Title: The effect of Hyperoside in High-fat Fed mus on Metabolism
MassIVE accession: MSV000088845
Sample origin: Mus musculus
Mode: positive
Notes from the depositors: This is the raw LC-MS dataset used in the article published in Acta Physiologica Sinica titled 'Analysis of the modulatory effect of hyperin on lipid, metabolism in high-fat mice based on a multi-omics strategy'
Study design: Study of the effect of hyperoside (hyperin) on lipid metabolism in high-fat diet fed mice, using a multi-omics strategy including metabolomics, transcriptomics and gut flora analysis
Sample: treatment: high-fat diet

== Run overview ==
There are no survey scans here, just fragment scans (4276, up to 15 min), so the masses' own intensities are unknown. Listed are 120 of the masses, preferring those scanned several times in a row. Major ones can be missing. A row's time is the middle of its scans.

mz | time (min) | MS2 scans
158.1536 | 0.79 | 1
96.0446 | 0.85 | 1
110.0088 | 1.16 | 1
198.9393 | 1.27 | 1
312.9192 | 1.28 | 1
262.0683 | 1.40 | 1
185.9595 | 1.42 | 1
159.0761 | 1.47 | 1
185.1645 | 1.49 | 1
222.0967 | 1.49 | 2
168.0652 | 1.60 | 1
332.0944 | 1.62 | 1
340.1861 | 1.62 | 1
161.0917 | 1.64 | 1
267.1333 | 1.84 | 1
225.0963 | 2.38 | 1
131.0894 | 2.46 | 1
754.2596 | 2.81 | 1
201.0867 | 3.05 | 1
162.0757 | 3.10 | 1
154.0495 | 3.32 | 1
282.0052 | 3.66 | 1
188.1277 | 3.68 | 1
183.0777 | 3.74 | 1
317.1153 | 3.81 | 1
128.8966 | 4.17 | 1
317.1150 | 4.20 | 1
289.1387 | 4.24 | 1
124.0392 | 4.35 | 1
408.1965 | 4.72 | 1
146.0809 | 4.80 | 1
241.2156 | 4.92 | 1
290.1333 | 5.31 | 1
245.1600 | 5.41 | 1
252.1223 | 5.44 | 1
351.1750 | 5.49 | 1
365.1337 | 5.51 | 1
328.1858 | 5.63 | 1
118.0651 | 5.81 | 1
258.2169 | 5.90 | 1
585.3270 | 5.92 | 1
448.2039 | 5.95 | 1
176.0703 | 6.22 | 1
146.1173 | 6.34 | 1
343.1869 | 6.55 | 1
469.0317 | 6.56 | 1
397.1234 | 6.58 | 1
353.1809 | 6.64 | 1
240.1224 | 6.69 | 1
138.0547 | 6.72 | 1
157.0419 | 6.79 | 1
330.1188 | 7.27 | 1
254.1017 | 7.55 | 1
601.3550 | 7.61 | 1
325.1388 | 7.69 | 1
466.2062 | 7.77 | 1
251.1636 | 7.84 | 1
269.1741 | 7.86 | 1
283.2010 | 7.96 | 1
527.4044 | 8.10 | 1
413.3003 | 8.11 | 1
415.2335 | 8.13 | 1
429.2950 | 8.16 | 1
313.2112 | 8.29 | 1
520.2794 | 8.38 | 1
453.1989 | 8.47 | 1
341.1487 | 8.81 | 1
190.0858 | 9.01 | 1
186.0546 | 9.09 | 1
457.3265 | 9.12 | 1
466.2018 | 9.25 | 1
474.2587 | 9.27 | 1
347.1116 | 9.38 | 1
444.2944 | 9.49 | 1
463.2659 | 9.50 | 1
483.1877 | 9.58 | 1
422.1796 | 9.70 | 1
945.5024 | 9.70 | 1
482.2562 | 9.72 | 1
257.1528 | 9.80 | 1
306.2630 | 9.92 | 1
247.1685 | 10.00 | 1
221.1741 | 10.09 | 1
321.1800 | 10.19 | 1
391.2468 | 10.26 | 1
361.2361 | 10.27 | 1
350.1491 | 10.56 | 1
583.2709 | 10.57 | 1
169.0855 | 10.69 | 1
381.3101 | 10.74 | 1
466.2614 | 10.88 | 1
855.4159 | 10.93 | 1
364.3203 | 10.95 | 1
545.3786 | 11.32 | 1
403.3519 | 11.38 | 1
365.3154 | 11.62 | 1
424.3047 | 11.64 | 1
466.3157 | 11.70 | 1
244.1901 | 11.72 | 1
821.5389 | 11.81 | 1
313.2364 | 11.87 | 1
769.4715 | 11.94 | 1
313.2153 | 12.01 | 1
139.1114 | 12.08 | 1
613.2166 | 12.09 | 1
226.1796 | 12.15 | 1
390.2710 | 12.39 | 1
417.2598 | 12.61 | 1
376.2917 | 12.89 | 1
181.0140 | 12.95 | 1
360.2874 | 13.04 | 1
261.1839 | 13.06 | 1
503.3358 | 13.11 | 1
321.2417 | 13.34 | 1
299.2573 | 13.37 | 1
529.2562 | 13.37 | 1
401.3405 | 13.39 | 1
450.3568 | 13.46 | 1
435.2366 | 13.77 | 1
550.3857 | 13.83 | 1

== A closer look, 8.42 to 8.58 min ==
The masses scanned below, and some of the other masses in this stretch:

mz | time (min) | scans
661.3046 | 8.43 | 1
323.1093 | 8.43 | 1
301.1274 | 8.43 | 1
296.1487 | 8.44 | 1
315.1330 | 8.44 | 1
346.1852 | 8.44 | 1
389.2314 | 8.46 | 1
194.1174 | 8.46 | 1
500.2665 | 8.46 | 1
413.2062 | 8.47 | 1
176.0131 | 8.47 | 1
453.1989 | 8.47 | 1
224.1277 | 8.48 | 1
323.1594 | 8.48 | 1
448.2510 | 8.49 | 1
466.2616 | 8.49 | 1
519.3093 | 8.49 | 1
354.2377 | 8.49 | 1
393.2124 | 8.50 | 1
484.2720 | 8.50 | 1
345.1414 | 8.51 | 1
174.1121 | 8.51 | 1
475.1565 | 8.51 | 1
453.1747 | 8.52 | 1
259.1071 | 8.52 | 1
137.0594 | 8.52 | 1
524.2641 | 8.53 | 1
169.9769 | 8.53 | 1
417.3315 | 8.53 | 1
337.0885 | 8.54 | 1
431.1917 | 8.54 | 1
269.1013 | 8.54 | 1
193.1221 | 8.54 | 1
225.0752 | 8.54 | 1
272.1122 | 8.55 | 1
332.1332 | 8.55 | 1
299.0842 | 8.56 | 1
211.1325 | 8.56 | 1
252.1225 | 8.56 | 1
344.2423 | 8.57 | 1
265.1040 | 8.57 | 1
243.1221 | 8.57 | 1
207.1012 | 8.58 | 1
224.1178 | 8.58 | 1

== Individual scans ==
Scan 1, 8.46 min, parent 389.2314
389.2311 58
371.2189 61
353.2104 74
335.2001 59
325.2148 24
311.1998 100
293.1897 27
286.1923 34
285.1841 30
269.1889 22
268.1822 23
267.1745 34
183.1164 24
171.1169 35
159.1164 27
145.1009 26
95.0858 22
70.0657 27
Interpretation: Losses from the precursor: 2 H2O to 353.2104, 3 H2O to 335.2001. Small ions: 171.1169 C13H15+, 159.1164 C12H15+, 145.1009 C11H13+, 95.0858 C7H11+. Formula: undetermined. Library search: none.

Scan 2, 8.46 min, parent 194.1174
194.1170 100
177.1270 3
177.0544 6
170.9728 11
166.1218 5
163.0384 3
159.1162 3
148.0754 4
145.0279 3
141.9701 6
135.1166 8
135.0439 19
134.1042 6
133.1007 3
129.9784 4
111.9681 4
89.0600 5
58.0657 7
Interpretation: Ion C11H16NO2+, likely [M+H]+ of C11H15NO2; structure open.
Annotated peaks: 58.0657: C3H8N+; 133.1007: C10H13+ loss of CH3NO2; 135.0439: C8H7O2+ loss of C3H9N; 135.1166: C10H15+ loss of CHNO2; 148.0754: C9H10NO+ loss of C2H6O; 166.1218: C10H16NO+ loss of CO; 194.1170: precursor

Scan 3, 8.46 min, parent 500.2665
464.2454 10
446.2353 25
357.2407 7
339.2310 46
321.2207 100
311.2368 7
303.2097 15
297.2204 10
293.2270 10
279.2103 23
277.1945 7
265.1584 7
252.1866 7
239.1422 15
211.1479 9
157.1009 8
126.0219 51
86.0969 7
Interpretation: Ion C25H42NO7S+, likely [M+H]+ of C25H41NO7S; structure open.
Chance of each structure for C25H41NO7S [M+H]+: CC(CC(=O)NCCS(=O)(=O)O)C1CCC2C3C(=O)CC4CC(O)CCC4(C)C3CC(O)C12C (in silico) (0.19); not listed (0.81)
Annotated peaks: 86.0969: C5H12N+; 126.0219: C2H8NO3S+; 157.1009: C12H13+; 211.1479: C16H19+; 239.1422: C17H19O+; 265.1584: C19H21O+; 293.2270: C22H29+; 297.2204: C21H29O+; 303.2097: C23H27+; 311.2368: C22H31O+; 321.2207: C23H29O+; 339.2310: C23H31O2+; 446.2353: C25H36NO4S+ loss of 3 H2O; 464.2454: C25H38NO5S+ loss of 2 H2O

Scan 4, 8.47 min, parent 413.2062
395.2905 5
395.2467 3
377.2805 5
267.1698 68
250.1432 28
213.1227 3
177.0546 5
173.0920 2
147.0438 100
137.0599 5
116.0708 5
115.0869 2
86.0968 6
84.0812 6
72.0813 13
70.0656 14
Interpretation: Ranked ion formulas (unconfirmed): C23H29N2O5+ 0.70. The first would be C23H28N2O5 as [M+H]+. If C23H29N2O5+: fragment formulas: 267.1698 C14H23N2O3+, 250.1432 C14H20NO3+, 177.0546 C10H9O3+, 147.0438 C9H7O2+, 137.0599 C8H9O2+, 116.0708 C5H10NO2+, 86.0968 C5H12N+, 84.0812 C5H10N+, 72.0813 C4H10N+, 70.0656 C4H8N+. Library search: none.

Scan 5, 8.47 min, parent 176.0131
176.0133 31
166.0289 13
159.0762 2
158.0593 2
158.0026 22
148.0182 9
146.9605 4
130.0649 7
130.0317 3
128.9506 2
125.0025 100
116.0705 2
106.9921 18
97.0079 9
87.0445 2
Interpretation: Losses from the precursor: H2O to 158.0026. Formula: undetermined. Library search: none.

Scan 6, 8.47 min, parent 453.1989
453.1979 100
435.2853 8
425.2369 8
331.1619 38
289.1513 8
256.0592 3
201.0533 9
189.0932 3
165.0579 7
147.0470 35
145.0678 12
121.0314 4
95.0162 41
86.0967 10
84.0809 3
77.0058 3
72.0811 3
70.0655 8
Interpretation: Small ions: 86.0967 C5H12N+, 84.0809 C5H10N+, 72.0811 C4H10N+, 70.0655 C4H8N+. Commonly read as 86.0967 (leucine or isoleucine immonium), 70.0655 (proline immonium), though other structures fit. Formula: undetermined. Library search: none.

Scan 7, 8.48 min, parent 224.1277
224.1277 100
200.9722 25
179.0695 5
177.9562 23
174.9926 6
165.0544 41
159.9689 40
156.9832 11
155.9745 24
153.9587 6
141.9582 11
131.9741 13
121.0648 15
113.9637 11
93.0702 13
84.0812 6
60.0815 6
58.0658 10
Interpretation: Tentative composition C12H18NO3+.

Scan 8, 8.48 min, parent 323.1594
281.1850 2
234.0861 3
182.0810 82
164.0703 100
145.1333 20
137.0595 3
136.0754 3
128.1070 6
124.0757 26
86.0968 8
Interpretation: Tentative composition C16H23N2O5+.
Annotated peaks: 86.0968: C5H12N+; 124.0757: C7H10NO+; 128.1070: C7H14NO+; 145.1333: C7H17N2O+; 164.0703: C9H10NO2+; 182.0810: C9H12NO3+

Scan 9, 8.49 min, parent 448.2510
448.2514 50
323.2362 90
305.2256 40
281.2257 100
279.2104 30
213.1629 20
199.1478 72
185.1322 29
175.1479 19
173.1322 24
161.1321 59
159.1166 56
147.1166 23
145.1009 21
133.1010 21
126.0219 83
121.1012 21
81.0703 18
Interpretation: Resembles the [M+H-2H2O]+ spectrum of a known compound (CC(CC(=O)NCCS(=O)(=O)O)C1CCC2C3C(O)CC4CC(O)CCC4(C)C3CCC12C, m/z 450.2673); the precursor differs by -H2. That gives C25H38NO4S+. The scaffold is a hypothesis.
Annotated peaks: 121.1012: C9H13+; 126.0219: C2H8NO3S+; 133.1010: C10H13+; 145.1009: C11H13+; 147.1166: C11H15+; 159.1166: C12H15+; 161.1321: C12H17+; 173.1322: C13H17+; 175.1479: C13H19+; 185.1322: C14H17+; 199.1478: C15H19+; 213.1629: C16H21+; 279.2104: C21H27+; 281.2257: C21H29+; 305.2256: C23H29+; 323.2362: C23H31O+; 448.2514: precursor

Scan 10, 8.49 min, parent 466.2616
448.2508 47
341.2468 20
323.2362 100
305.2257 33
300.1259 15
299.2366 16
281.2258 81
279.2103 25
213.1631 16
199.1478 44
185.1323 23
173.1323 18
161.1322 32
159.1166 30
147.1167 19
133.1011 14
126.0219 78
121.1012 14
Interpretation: The ion is C25H40NO5S+. Class: Steroids and steroid derivatives.
Annotated peaks: 121.1012: C9H13+; 126.0219: C2H8NO3S+; 133.1011: C10H13+; 147.1167: C11H15+; 159.1166: C12H15+; 161.1322: C12H17+; 173.1323: C13H17+; 185.1323: C14H17+; 199.1478: C15H19+; 213.1631: C16H21+; 279.2103: C21H27+; 281.2258: C21H29+; 299.2366: C21H31O+; 300.1259: C14H22NO4S+; 305.2257: C23H29+; 323.2362: C23H31O+; 341.2468: C23H33O2+; 448.2508: C25H38NO4S+ loss of H2O

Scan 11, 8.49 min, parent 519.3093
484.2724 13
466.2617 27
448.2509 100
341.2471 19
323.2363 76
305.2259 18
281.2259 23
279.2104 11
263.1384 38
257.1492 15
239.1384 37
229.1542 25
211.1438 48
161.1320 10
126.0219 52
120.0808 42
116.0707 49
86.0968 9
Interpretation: [M+NH4]+ of C25H43NO7S; probably CC(CC(=O)NCCS(=O)(=O)O)C1CCC2C3C(O)CC4CC(O)CCC4(C)C3CC(O)C12C or a near isomer.
Chance of each structure for C25H43NO7S [M+NH4]+: CC(CC(=O)NCCS(=O)(=O)O)C1CCC2C3C(O)CC4CC(O)CCC4(C)C3CC(O)C12C (0.46); CC12CCC(O)CC1CC(O)C1C2CC(O)C2(C)C(CCCC(=O)NCCS(=O)(=O)O)CCC12 (0.07); not listed (0.47)
Annotated peaks: 86.0968: C5H12N+; 116.0707: C5H10NO2+; 120.0808: C8H10N+; 126.0219: C2H8NO3S+; 161.1320: C12H17+; 211.1438: C11H19N2O2+; 229.1542: C11H21N2O3+; 239.1384: C12H19N2O3+; 257.1492: C12H21N2O4+; 263.1384: C14H19N2O3+; 281.2259: C21H29+; 341.2471: C23H33O2+; 448.2509: C25H38NO4S+; 466.2617: C25H40NO5S+ loss of 2 H2O + NH3; 484.2724: C25H42NO6S+ loss of H2O + NH3

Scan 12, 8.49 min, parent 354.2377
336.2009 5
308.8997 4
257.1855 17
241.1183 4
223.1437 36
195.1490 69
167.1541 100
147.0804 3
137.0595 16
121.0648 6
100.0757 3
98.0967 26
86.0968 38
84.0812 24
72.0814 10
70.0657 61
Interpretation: Ion C18H32N3O4+, likely [M+H]+ of C18H31N3O4; structure open. Class: Carboxylic acids and derivatives.
Annotated peaks: 70.0657: C4H8N+; 72.0814: C4H10N+; 84.0812: C5H10N+; 86.0968: C5H12N+; 98.0967: C6H12N+; 121.0648: C8H9O+; 137.0595: C8H9O2+; 167.1541: C10H19N2+; 195.1490: C11H19N2O+; 223.1437: C12H19N2O2+; 257.1855: C13H25N2O3+ loss of C5H7NO

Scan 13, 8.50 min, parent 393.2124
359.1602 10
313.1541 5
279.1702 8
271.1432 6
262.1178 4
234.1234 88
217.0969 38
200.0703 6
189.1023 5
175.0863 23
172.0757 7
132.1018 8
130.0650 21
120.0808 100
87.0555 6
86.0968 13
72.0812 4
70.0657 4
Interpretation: [M+H]+ of C19H28N4O5; a weak lead is Asn-Phe-Leu, CC(C)CC(NC(=O)C(Cc1ccccc1)NC(=O)C(N)CC(N)=O)C(=O)O or something close to it.
Chance of each structure for C19H28N4O5 [M+H]+: Asn-Phe-Leu, CC(C)CC(NC(=O)C(Cc1ccccc1)NC(=O)C(N)CC(N)=O)C(=O)O (0.32); Asn-Phe-Ile, CCC(C)C(NC(=O)C(Cc1ccccc1)NC(=O)C(N)CC(N)=O)C(=O)O (0.09); not listed (0.59)
Annotated peaks: 70.0657: C4H8N+; 72.0812: C4H10N+; 86.0968: C5H12N+; 87.0555: C3H7N2O+; 120.0808: C8H10N+; 130.0650: C9H8N+; 132.1018: C6H14NO2+; 172.0757: C11H10NO+; 175.0863: C10H11N2O+; 189.1023: C11H13N2O+; 200.0703: C12H10NO2+; 217.0969: C12H13N2O2+; 234.1234: C12H16N3O2+; 271.1432: C16H19N2O2+; 279.1702: C15H23N2O3+; 313.1541: C18H21N2O3+

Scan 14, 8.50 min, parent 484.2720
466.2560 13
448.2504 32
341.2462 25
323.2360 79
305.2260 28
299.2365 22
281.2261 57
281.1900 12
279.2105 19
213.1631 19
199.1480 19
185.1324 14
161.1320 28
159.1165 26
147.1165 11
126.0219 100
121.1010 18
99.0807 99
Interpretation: Comes out with scan 11, and the two masses fit one molecule, C25H43NO7S, as [M+NH4]+ there and [M+H-H2O]+ here. [M+H-H2O]+ of C25H43NO7S; probably CC(CC(=O)NCCS(=O)(=O)O)C1CCC2C3C(O)CC4CC(O)CCC4(C)C3CC(O)C12C or a near isomer. Class: Steroids and steroid derivatives.
Annotated peaks: 99.0807: C6H11O+; 121.1010: C9H13+; 126.0219: C2H8NO3S+; 147.1165: C11H15+; 159.1165: C12H15+; 161.1320: C12H17+; 185.1324: C14H17+; 199.1480: C15H19+; 213.1631: C16H21+; 281.2261: C21H29+; 299.2365: C21H31O+; 305.2260: C23H29+; 323.2360: C23H31O+; 448.2504: C25H38NO4S+ loss of 2 H2O

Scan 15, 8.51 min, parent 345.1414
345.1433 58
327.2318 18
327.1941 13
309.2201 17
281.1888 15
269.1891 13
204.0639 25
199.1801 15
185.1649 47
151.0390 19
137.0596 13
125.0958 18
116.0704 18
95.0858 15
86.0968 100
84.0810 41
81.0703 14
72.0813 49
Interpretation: Small ions: 137.0596 C8H9O2+, 125.0958 C8H13O+, 116.0704 C5H10NO2+, 95.0858 C7H11+, 86.0968 C5H12N+, 84.0810 C5H10N+, 81.0703 C6H9+. Commonly read as 86.0968 (leucine or isoleucine immonium), 84.0810 (lysine or pipecolate immonium), though other structures fit. Formula: undetermined. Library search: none.

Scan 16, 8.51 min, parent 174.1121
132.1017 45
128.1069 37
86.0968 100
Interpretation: [M+H]+ of C8H15NO3; a weak lead is N-acetyl-l-leucine, CC(=O)NC(CC(C)C)C(=O)O or something close to it.
Annotated peaks: 86.0968: C5H12N+ loss of C3H4O3; 128.1069: C7H14NO+ loss of CH2O2; 132.1017: C6H14NO2+ loss of C2H2O

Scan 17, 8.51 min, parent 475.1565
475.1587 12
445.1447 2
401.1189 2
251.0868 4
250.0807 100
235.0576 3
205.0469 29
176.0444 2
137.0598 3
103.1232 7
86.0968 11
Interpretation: Small ions: 103.1232 C5H15N2+, 86.0968 C5H12N+. Formula: undetermined. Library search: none.

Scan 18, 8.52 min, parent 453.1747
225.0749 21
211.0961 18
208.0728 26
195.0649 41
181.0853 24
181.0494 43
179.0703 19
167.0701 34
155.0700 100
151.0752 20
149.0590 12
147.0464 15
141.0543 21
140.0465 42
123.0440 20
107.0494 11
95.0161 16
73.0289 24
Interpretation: The ion is C22H29O10+.
Annotated peaks: 73.0289: C3H5O2+; 107.0494: C7H7O+; 123.0440: C7H7O2+; 140.0465: C7H8O3+•; 141.0543: C7H9O3+; 149.0590: C9H9O2+; 151.0752: C9H11O2+; 155.0700: C8H11O3+; 167.0701: C9H11O3+; 179.0703: C10H11O3+; 181.0494: C9H9O4+; 181.0853: C10H13O3+; 195.0649: C10H11O4+; 208.0728: C11H12O4+•; 211.0961: C11H15O4+; 225.0749: C11H13O5+

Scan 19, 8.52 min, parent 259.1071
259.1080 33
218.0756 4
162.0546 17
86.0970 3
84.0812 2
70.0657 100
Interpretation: Ion C14H15N2O3+, likely [M+H]+ of C14H14N2O3; structure open.
Chance of each structure for C14H14N2O3 [M+H]+: N-(2-oxochromen-6-yl)pyrrolidine-2-carboxamide, O=C(Nc1ccc2oc(=O)ccc2c1)C1CCCN1 (0.47); not listed (0.53)
Annotated peaks: 70.0657: C4H8N+; 162.0546: C9H8NO2+ loss of C5H7NO; 259.1080: precursor

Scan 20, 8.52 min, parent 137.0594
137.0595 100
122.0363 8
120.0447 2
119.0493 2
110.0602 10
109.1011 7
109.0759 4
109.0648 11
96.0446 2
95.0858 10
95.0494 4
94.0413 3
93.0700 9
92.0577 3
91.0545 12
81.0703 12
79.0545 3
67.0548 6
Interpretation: Ion C8H9O2+, likely [M+H]+ of C8H8O2; structure open.
Annotated peaks: 67.0548: C5H7+ loss of C3H2O2; 79.0545: C6H7+ loss of C2H2O2; 81.0703: C6H9+ loss of C2O2; 91.0545: C7H7+ loss of CH2O2; 93.0700: C7H9+ loss of CO2; 94.0413: C6H6O+•; 95.0494: C6H7O+ loss of C2H2O; 109.0648: C7H9O+ loss of CO; 119.0493: C8H7O+ loss of H2O; 122.0363: C7H6O2+•; 137.0595: precursor

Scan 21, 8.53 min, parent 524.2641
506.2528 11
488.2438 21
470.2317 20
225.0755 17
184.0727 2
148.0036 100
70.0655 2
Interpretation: Elutes with scan 11, and the two masses fit one molecule, C25H43NO7S, as [M+NH4]+ there and [M+Na]+ here. The ion is then C25H43NNaO7S+.
Chance of each structure for C25H43NO7S [M+Na]+: CC(CC(=O)NCCS(=O)(=O)O)C1CCC2C3C(O)C(O)C4CC(O)CCC4(C)C3CCC12C (in silico) (0.10); CC12CCC(O)CC1CC(O)C1C2CC(O)C2(C)C(CCCC(=O)NCCS(=O)(=O)O)CCC12 (0.03); not listed (0.87)
Annotated peaks: 225.0755: C11H13O5+

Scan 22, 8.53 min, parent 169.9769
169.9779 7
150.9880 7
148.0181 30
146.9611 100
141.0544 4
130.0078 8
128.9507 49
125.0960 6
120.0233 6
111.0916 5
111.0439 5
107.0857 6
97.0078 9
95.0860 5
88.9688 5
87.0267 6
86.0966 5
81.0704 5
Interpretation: Likely iron adduct ion: FeC4H6N2O2+.

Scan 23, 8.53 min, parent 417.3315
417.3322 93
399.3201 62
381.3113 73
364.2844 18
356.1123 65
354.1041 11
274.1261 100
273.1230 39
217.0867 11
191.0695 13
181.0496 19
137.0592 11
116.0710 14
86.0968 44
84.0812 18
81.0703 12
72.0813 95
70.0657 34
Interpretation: Tentative composition C22H45N2O5+.
Annotated peaks: 70.0657: C4H8N+; 72.0813: C4H10N+; 81.0703: C6H9+; 84.0812: C5H10N+; 86.0968: C5H12N+; 116.0710: C5H10NO2+; 137.0592: C8H9O2+; 181.0496: C9H9O4+; 191.0695: C11H11O3+; 364.2844: C22H38NO3+ loss of 2 H2O + NH3; 381.3113: C22H41N2O3+ loss of 2 H2O; 417.3322: precursor

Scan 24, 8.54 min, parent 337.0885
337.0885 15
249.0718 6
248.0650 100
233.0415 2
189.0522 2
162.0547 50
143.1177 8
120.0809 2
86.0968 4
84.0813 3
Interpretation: Ion C14H18NaO8+, likely [M+Na]+ of C14H18O8; structure open.
Annotated peaks: 248.0650: C11H13NaO5+•; 337.0885: precursor

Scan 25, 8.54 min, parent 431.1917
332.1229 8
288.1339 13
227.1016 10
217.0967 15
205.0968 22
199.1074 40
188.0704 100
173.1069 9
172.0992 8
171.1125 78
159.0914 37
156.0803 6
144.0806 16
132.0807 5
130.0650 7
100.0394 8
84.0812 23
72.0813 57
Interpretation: Tentative composition C21H27N4O6+.
Annotated peaks: 72.0813: C4H10N+; 84.0812: C5H10N+; 100.0394: C4H6NO2+; 130.0650: C9H8N+; 132.0807: C9H10N+; 144.0806: C10H10N+; 156.0803: C11H10N+; 159.0914: C10H11N2+; 171.1125: C8H15N2O2+; 173.1069: C11H13N2+; 188.0704: C11H10NO2+; 199.1074: C9H15N2O3+; 205.0968: C11H13N2O2+; 217.0967: C12H13N2O2+; 227.1016: C10H15N2O4+; 288.1339: C15H18N3O3+

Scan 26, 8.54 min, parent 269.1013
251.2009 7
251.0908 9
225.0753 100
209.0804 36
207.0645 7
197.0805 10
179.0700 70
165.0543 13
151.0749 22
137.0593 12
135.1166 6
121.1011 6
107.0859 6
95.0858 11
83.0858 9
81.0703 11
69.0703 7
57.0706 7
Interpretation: Ion C13H17O6+, likely [M+H]+ of C13H16O6; structure open.
Annotated peaks: 57.0706: C4H9+; 69.0703: C5H9+; 81.0703: C6H9+; 83.0858: C6H11+; 95.0858: C7H11+; 107.0859: C8H11+; 121.1011: C9H13+; 135.1166: C10H15+; 137.0593: C8H9O2+; 151.0749: C9H11O2+; 165.0543: C9H9O3+; 179.0700: C10H11O3+ loss of C3H6O3; 197.0805: C10H13O4+ loss of C3H4O2; 207.0645: C11H11O4+ loss of C2H6O2; 209.0804: C11H13O4+ loss of C2H4O2; 225.0753: C11H13O5+ loss of C2H4O; 251.0908: C13H15O5+ loss of H2O

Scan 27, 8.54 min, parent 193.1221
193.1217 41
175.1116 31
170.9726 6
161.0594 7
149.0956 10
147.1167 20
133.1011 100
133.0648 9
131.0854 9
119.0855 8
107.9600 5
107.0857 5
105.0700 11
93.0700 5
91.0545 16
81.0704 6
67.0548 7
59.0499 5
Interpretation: The ion is C12H17O2+.
Annotated peaks: 59.0499: C3H7O+; 67.0548: C5H7+; 81.0704: C6H9+; 91.0545: C7H7+; 93.0700: C7H9+; 105.0700: C8H9+ loss of C4H8O2; 107.0857: C8H11+ loss of C4H6O2; 119.0855: C9H11+ loss of C3H6O2; 131.0854: C10H11+ loss of C2H6O2; 133.0648: C9H9O+ loss of C3H8O; 133.1011: C10H13+ loss of C2H4O2; 147.1167: C11H15+ loss of CH2O2; 149.0956: C10H13O+ loss of C2H4O; 175.1116: C12H15O+ loss of H2O; 193.1217: precursor

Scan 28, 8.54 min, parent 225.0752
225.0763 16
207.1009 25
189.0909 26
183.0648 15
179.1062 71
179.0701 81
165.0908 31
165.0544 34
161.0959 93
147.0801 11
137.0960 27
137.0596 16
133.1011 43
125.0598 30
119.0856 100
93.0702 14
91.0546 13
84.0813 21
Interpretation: Precursor ion composition C11H13O5+; no structure assigned.
Annotated peaks: 91.0546: C7H7+; 93.0702: C7H9+; 119.0856: C9H11+; 125.0598: C7H9O2+; 137.0596: C8H9O2+ loss of C3H4O3; 137.0960: C9H13O+ loss of C2O4; 147.0801: C10H11O+ loss of CH2O4; 165.0544: C9H9O3+ loss of C2H4O2; 179.0701: C10H11O3+ loss of CH2O2; 183.0648: C9H11O4+ loss of C2H2O; 225.0763: precursor

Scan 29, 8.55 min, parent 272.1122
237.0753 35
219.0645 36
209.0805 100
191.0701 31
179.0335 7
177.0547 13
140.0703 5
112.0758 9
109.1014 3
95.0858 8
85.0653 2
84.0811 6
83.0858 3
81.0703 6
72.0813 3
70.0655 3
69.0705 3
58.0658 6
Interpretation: Ion C12H18NO6+, likely [M+NH4]+ of C12H14O6; structure open.
Annotated peaks: 81.0703: C6H9+; 95.0858: C7H11+; 177.0547: C10H9O3+; 179.0335: C9H7O4+; 191.0701: C11H11O3+; 209.0805: C11H13O4+ loss of CH5NO2; 219.0645: C12H11O4+ loss of 2 H2O + NH3; 237.0753: C12H13O5+ loss of H2O + NH3

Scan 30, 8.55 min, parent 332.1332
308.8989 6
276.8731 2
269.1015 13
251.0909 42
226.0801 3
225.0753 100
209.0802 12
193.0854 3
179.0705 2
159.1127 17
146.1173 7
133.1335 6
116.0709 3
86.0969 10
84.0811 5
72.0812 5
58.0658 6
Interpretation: Elutes with scan 24, and together they fit one molecule, C14H18O8, as [M+Na]+ there and [M+NH4]+ here. So this ion is probably C14H22NO8+.
Annotated peaks: 209.0802: C11H13O4+; 225.0753: C11H13O5+; 251.0909: C13H15O5+; 269.1015: C13H17O6+ loss of CH5NO2

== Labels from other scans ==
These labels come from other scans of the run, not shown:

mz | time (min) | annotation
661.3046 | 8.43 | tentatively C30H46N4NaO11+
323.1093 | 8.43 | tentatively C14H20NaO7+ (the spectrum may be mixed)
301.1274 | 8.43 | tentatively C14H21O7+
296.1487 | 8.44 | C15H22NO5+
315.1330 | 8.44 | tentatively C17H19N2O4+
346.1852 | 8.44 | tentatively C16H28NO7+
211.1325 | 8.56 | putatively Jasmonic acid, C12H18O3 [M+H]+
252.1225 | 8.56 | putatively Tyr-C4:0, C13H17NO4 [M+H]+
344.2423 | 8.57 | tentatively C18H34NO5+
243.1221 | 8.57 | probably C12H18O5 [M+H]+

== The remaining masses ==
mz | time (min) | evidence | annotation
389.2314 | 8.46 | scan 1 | unknown
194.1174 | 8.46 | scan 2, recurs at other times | probably C11H15NO2 [M+H]+ (perhaps background, or a peak's tail)
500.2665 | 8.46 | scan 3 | probably C25H41NO7S [M+H]+
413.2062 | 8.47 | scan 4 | unknown
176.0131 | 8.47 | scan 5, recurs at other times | unknown (perhaps background, or a peak's tail)
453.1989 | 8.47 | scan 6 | unknown
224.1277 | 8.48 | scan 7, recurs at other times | tentatively C12H18NO3+ (perhaps background, or a peak's tail)
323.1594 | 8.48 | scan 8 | tentatively C16H23N2O5+
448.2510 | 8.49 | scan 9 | C25H38NO4S+
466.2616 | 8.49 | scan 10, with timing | probably [M+H-2H2O]+ of the molecule that gives 519.3093 (C25H43NO7S)
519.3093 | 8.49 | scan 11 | likely CC(CC(=O)NCCS(=O)(=O)O)C1CCC2C3C(O)CC4CC(O)CCC4(C)C3CC(O)C12C or an isomer, C25H43NO7S [M+NH4]+
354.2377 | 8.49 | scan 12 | probably C18H31N3O4 [M+H]+
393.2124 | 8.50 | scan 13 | tentatively Asn-Phe-Leu or an isomer, C19H28N4O5 [M+H]+
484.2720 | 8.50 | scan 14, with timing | probably [M+H-H2O]+ of the molecule that gives 519.3093 (C25H43NO7S)
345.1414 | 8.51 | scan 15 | unknown
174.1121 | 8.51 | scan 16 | tentatively N-acetyl-l-leucine or an isomer, C8H15NO3 [M+H]+
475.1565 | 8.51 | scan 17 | unknown
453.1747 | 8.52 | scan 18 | C22H29O10+
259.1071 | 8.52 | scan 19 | probably C14H14N2O3 [M+H]+
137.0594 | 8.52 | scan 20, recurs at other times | probably C8H8O2 [M+H]+ (perhaps background, or a peak's tail)
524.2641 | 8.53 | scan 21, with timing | probably [M+Na]+ of the molecule that gives 519.3093 (C25H43NO7S)
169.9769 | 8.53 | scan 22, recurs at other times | probably an iron adduct ion (perhaps background, or a peak's tail)
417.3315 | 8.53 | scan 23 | tentatively C22H45N2O5+
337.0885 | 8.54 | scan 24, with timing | probably [M+Na]+ of the molecule that gives 332.1332 (C14H18O8)
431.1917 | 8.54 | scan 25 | tentatively C21H27N4O6+
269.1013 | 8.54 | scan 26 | probably C13H16O6 [M+H]+
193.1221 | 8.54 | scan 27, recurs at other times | C12H17O2+ (perhaps background, or a peak's tail)
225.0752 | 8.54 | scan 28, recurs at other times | C11H13O5+ (perhaps background, or a peak's tail)
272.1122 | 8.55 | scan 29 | probably C12H14O6 [M+NH4]+
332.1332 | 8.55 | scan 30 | probably C14H18O8 [M+NH4]+
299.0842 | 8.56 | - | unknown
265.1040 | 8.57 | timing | probably [M+Na]+ of the molecule that gives 243.1221 (C12H18O5)
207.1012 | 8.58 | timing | probably [M+H-2H2O]+ of the molecule that gives 243.1221 (C12H18O5)
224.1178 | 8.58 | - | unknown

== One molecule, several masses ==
- At 8.49 min, 4 masses probably come from one molecule, likely CC(CC(=O)NCCS(=O)(=O)O)C1CCC2C3C(O)CC4CC(O)CCC4(C)C3CC(O)C12C or an isomer (C25H43NO7S): 519.3093 [M+NH4]+, 524.2641 [M+Na]+, 484.2720 [M+H-H2O]+ and 466.2616 [M+H-2H2O]+.
- At 8.55 min, 2 masses probably come from one molecule, C14H18O8: 332.1332 [M+NH4]+ and 337.0885 [M+Na]+.
- At 8.57 min, 3 masses probably come from one molecule, C12H18O5: 243.1221 [M+H]+, 265.1040 [M+Na]+ and 207.1012 [M+H-2H2O]+.